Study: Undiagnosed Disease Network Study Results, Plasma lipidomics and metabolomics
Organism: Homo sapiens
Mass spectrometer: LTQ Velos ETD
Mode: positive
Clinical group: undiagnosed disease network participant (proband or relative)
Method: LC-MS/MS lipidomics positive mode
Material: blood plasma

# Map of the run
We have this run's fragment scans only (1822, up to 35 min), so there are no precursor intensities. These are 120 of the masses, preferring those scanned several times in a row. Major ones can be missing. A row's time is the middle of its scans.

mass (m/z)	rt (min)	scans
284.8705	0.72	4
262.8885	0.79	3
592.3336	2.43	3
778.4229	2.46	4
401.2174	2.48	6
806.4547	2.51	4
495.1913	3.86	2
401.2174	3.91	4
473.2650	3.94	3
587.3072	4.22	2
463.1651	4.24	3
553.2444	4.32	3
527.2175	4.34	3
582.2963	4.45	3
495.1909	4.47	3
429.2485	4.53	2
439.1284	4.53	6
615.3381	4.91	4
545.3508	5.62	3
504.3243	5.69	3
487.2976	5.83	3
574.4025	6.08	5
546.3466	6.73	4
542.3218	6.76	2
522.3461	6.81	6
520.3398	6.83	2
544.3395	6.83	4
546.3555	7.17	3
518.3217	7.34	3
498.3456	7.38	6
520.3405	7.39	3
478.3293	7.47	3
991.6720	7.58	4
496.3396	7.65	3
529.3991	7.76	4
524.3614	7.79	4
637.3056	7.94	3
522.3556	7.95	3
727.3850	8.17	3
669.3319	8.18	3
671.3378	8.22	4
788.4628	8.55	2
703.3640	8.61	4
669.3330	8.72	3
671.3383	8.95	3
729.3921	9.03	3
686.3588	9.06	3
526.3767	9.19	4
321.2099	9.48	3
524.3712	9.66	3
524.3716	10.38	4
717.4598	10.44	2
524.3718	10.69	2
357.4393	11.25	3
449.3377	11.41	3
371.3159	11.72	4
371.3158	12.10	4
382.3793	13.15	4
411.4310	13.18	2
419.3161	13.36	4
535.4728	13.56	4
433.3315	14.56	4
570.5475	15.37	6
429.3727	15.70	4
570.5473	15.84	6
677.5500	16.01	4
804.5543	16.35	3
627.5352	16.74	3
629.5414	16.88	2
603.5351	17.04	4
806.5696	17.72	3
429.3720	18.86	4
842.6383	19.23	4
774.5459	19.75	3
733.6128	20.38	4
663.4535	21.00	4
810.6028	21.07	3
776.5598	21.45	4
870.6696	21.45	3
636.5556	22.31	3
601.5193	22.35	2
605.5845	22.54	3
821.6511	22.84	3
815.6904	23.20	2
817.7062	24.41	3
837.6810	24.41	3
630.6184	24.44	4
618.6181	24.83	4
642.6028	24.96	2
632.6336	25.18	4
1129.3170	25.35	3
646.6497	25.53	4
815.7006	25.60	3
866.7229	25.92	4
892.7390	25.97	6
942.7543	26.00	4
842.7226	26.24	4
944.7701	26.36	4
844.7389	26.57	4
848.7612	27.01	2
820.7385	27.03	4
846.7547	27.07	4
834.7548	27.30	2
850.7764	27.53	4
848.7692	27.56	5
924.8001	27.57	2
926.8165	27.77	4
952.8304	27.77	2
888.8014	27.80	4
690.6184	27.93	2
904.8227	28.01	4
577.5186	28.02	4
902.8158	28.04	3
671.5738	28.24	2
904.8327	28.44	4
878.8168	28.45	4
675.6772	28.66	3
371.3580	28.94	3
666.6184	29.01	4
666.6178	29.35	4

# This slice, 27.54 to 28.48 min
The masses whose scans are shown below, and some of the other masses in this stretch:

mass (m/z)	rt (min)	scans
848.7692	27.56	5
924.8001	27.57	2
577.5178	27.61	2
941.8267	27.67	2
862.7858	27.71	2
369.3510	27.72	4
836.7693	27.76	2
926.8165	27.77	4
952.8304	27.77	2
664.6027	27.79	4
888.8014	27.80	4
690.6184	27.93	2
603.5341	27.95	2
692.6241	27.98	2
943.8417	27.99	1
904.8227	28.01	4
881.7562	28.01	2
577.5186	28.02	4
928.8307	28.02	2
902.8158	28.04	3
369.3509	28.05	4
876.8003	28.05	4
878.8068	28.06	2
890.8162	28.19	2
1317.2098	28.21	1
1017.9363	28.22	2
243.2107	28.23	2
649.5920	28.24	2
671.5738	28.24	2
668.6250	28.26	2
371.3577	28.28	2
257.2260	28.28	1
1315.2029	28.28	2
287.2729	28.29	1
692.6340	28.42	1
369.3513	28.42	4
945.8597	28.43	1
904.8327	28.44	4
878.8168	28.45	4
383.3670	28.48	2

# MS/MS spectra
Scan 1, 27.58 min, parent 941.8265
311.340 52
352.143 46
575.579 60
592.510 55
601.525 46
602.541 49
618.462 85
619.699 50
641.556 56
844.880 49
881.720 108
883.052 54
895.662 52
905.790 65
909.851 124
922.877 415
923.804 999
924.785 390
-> Ion formula C59H109N2O6+; adduct and structure open. Another ion of the same compound would help confirm this.

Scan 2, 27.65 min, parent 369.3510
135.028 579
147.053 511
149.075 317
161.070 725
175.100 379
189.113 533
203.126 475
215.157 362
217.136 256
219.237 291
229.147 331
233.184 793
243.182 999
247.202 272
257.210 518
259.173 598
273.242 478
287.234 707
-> Ion formula C27H45+; adduct and structure open. A better scan would help confirm this. Some main peaks are unassigned, so the spectrum may be mixed.

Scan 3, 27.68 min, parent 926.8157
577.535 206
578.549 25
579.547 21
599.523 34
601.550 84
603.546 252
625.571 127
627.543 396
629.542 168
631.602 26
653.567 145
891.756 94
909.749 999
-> Tentative composition C59H108NO6+.

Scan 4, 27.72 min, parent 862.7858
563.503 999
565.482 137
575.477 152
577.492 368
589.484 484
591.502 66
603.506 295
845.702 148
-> Ion C54H104NO6+, likely [M+NH4]+ of C54H100O6; structure open. Some main peaks are unassigned, so the spectrum may be mixed.

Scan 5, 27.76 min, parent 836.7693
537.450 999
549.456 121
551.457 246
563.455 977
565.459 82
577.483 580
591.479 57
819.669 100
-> Tentative composition C52H102NO6+. Some main peaks are unassigned, so the spectrum may be mixed.

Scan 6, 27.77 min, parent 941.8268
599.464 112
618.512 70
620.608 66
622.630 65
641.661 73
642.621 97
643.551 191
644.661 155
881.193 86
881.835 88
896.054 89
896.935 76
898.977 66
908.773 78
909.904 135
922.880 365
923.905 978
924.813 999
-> Tentative composition C59H109N2O6+. Another ion of the same compound would help confirm this.

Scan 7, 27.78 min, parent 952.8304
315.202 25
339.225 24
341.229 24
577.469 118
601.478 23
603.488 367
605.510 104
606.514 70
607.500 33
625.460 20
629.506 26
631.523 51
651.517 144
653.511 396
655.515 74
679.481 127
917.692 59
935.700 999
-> Ion formula C61H110NO6+; adduct and structure open. A better scan would help confirm this.

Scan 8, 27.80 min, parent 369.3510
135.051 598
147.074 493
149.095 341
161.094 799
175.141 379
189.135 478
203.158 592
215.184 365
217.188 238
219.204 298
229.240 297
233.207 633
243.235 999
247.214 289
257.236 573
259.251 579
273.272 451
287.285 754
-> Ion formula C27H45+; adduct and structure open. A better scan would help confirm this. Some main peaks are unassigned, so the spectrum may be mixed.

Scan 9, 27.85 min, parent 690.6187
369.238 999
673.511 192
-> Tentative composition C47H80NO2+. Some main peaks are unassigned, so the spectrum may be mixed.

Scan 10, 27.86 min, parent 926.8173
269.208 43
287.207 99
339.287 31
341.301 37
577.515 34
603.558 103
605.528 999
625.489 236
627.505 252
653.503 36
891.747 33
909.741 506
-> Tentative composition C59H108NO6+. A better scan would help confirm this. Some main peaks are unassigned, so the spectrum may be mixed.

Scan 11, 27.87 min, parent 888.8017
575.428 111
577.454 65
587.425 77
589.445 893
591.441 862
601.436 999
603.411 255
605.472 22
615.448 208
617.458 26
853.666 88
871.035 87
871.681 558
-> Tentative composition C56H106NO6+. Some main peaks are unassigned, so the spectrum may be mixed.

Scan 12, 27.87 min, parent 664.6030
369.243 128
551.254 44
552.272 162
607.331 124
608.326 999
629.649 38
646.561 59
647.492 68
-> Tentative composition C45H78NO2+. A better scan would help confirm this. Some main peaks are unassigned, so the spectrum may be mixed.

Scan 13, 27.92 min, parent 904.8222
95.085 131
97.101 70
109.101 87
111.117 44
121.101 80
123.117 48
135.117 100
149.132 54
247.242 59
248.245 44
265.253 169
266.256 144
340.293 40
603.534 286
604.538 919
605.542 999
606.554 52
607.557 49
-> Ion formula C57H108NO6+; adduct and structure open. What was isolated is the M+2 isotope of that ion.

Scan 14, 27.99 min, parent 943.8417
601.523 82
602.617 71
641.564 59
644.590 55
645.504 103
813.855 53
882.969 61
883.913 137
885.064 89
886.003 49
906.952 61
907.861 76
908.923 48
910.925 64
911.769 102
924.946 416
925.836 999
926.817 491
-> Ion formula C59H111N2O6+; adduct and structure open. Another ion of the same compound would help confirm this.
Annotated peaks: m/z 926.817 C59H108NO6+; m/z 925.836 C59H109N2O5+; m/z 813.855 C55H109N2O+; m/z 641.564 C41H73N2O3+

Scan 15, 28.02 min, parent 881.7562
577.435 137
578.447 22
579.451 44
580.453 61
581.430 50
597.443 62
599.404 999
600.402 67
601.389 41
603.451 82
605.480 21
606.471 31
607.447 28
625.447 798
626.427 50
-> Ion formula C55H102NaO6+; adduct and structure open. A better scan would help confirm this. Some main peaks are unassigned, so the spectrum may be mixed.

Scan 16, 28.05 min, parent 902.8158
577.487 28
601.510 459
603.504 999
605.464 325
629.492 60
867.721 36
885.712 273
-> Tentative composition C57H108NO6+.

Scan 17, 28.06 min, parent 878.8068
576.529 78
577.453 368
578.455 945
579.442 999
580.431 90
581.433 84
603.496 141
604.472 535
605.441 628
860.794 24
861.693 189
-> Tentative composition C55H106NO6+. What was isolated is the M+2 isotope of that ion.

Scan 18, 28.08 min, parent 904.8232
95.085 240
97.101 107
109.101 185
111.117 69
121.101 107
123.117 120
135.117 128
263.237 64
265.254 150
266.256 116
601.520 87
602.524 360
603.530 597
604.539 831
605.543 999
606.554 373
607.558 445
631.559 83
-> Ion formula C57H108NO6+; adduct and structure open. What was isolated is the M+2 isotope of that ion.

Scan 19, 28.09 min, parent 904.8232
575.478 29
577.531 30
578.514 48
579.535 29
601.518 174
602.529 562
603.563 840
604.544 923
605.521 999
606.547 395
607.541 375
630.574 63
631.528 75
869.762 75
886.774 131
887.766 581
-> Ion formula C57H108NO6+; adduct and structure open. What was isolated is the M+2 isotope of that ion.

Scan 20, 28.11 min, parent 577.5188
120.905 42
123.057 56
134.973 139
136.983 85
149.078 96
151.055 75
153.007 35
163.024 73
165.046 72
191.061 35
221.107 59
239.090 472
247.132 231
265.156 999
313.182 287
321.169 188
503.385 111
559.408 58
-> Ion formula C37H69O4+; adduct and structure open. A better scan would help confirm this. Some main peaks are unassigned, so the spectrum may be mixed.

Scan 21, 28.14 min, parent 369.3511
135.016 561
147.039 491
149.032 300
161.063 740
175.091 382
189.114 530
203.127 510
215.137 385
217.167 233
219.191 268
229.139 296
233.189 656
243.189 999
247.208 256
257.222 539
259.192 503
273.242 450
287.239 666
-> Ion formula C27H45+; adduct and structure open. A better scan would help confirm this. Some main peaks are unassigned, so the spectrum may be mixed.

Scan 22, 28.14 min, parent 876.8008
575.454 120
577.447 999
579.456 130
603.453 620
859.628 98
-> Tentative composition C55H106NO6+. A better scan would help confirm this. Some main peaks are unassigned, so the spectrum may be mixed.

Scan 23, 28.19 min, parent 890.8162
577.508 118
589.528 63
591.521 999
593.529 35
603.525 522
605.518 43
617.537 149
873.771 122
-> Tentative composition C56H108NO6+. A better scan would help confirm this.
Annotated peaks: m/z 617.537 C39H71NO4+•; m/z 603.525 C38H69NO4+•; m/z 591.521 C37H69NO4+•; m/z 577.508 C36H67NO4+•

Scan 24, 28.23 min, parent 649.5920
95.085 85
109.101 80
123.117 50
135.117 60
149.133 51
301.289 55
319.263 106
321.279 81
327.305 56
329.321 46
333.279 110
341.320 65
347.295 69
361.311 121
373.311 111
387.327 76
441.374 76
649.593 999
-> A weak lead: CE 18:2, C45H76O2, [M+H]+.
Annotated peaks: m/z 649.593 C45H77O2+ precursor; m/z 441.374 C30H49O2+; m/z 387.327 C26H43O2+; m/z 373.311 C25H41O2+; m/z 361.311 C24H41O2+; m/z 347.295 C23H39O2+; m/z 341.320 C25H41+; m/z 333.279 C22H37O2+; m/z 329.321 C24H41+; m/z 327.305 C24H39+; m/z 321.279 C21H37O2+; m/z 319.263 C21H35O2+; m/z 301.289 C22H37+; m/z 149.133 C11H17+; m/z 135.117 C10H15+; m/z 123.117 C9H15+; m/z 109.101 C8H13+; m/z 95.085 C7H11+

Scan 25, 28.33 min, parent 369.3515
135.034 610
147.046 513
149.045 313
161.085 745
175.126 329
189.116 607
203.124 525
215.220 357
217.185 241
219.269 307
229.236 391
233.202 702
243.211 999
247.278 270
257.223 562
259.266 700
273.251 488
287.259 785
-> Tentative composition C27H45+. Some main peaks are unassigned, so the spectrum may be mixed.

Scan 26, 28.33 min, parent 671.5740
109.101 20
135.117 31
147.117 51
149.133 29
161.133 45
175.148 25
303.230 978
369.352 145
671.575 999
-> Appears at about the same time as scan 24, and the two masses fit one molecule, C45H76O2, as [M+H]+ there and [M+Na]+ here. A weak lead: CE 18:2, C45H76O2, [M+Na]+.
Annotated peaks: m/z 671.575 C45H76NaO2+ precursor; m/z 369.352 C27H45+; m/z 303.230 C18H32NaO2+; m/z 161.133 C12H17+; m/z 147.117 C11H15+

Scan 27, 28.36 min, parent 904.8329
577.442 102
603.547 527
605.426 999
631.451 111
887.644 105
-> Tentative composition C57H110NO6+. Some main peaks are unassigned, so the spectrum may be mixed.

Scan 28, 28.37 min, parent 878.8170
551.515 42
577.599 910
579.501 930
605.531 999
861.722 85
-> Tentative composition C55H108NO6+.

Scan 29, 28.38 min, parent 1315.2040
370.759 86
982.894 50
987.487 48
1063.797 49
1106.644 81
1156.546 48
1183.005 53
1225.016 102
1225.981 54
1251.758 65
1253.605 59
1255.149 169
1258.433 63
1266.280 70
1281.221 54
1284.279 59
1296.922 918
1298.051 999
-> Ion formula C90H156NO4+; adduct and structure open. Another ion of the same compound would help confirm this.

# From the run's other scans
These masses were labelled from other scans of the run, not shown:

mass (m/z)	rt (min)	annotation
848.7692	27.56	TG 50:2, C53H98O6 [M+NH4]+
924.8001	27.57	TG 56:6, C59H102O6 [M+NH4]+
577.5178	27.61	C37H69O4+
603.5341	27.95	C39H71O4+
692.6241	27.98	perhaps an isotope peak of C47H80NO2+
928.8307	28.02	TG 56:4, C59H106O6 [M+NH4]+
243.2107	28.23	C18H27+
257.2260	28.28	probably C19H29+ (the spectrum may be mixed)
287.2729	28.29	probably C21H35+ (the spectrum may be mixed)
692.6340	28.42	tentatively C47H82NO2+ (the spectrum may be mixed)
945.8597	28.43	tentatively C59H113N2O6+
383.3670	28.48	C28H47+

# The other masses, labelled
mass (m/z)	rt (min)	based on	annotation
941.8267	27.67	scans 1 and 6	probably C59H109N2O6+
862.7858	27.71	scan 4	probably C54H100O6 [M+NH4]+ (the spectrum may be mixed)
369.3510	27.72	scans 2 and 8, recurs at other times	probably C27H45+ (the spectrum may be mixed) (perhaps background, or a peak's tail)
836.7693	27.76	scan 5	tentatively C52H102NO6+ (the spectrum may be mixed)
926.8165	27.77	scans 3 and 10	tentatively C59H108NO6+
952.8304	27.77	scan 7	probably C61H110NO6+
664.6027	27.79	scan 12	tentatively C45H78NO2+ (the spectrum may be mixed)
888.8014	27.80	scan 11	tentatively C56H106NO6+ (the spectrum may be mixed)
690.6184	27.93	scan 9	tentatively C47H80NO2+ (the spectrum may be mixed)
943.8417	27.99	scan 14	probably C59H111N2O6+
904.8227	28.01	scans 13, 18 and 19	perhaps an isotope peak of C57H108NO6+
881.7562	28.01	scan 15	probably C55H102NaO6+ (the spectrum may be mixed)
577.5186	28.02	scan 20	probably C37H69O4+ (the spectrum may be mixed)
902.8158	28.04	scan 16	tentatively C57H108NO6+
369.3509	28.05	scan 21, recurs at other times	probably C27H45+ (the spectrum may be mixed) (perhaps background, or a peak's tail)
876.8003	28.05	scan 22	tentatively C55H106NO6+ (the spectrum may be mixed)
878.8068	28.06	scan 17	perhaps an isotope peak of C55H106NO6+
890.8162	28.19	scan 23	tentatively C56H108NO6+
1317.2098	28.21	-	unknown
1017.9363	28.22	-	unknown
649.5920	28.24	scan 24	tentatively CE 18:2, C45H76O2 [M+H]+
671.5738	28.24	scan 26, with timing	probably [M+Na]+ of the molecule that gives 649.5920 (tentatively CE 18:2)
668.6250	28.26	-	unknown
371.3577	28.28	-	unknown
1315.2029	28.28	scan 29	probably C90H156NO4+
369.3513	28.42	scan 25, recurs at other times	tentatively C27H45+ (the spectrum may be mixed) (perhaps background, or a peak's tail)
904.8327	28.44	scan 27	tentatively C57H110NO6+ (the spectrum may be mixed)
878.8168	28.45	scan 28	tentatively C55H108NO6+

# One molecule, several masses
- At 28.24 min, 2 masses probably come from one molecule, tentatively CE 18:2 (C45H76O2): 649.5920 [M+H]+ and 671.5738 [M+Na]+.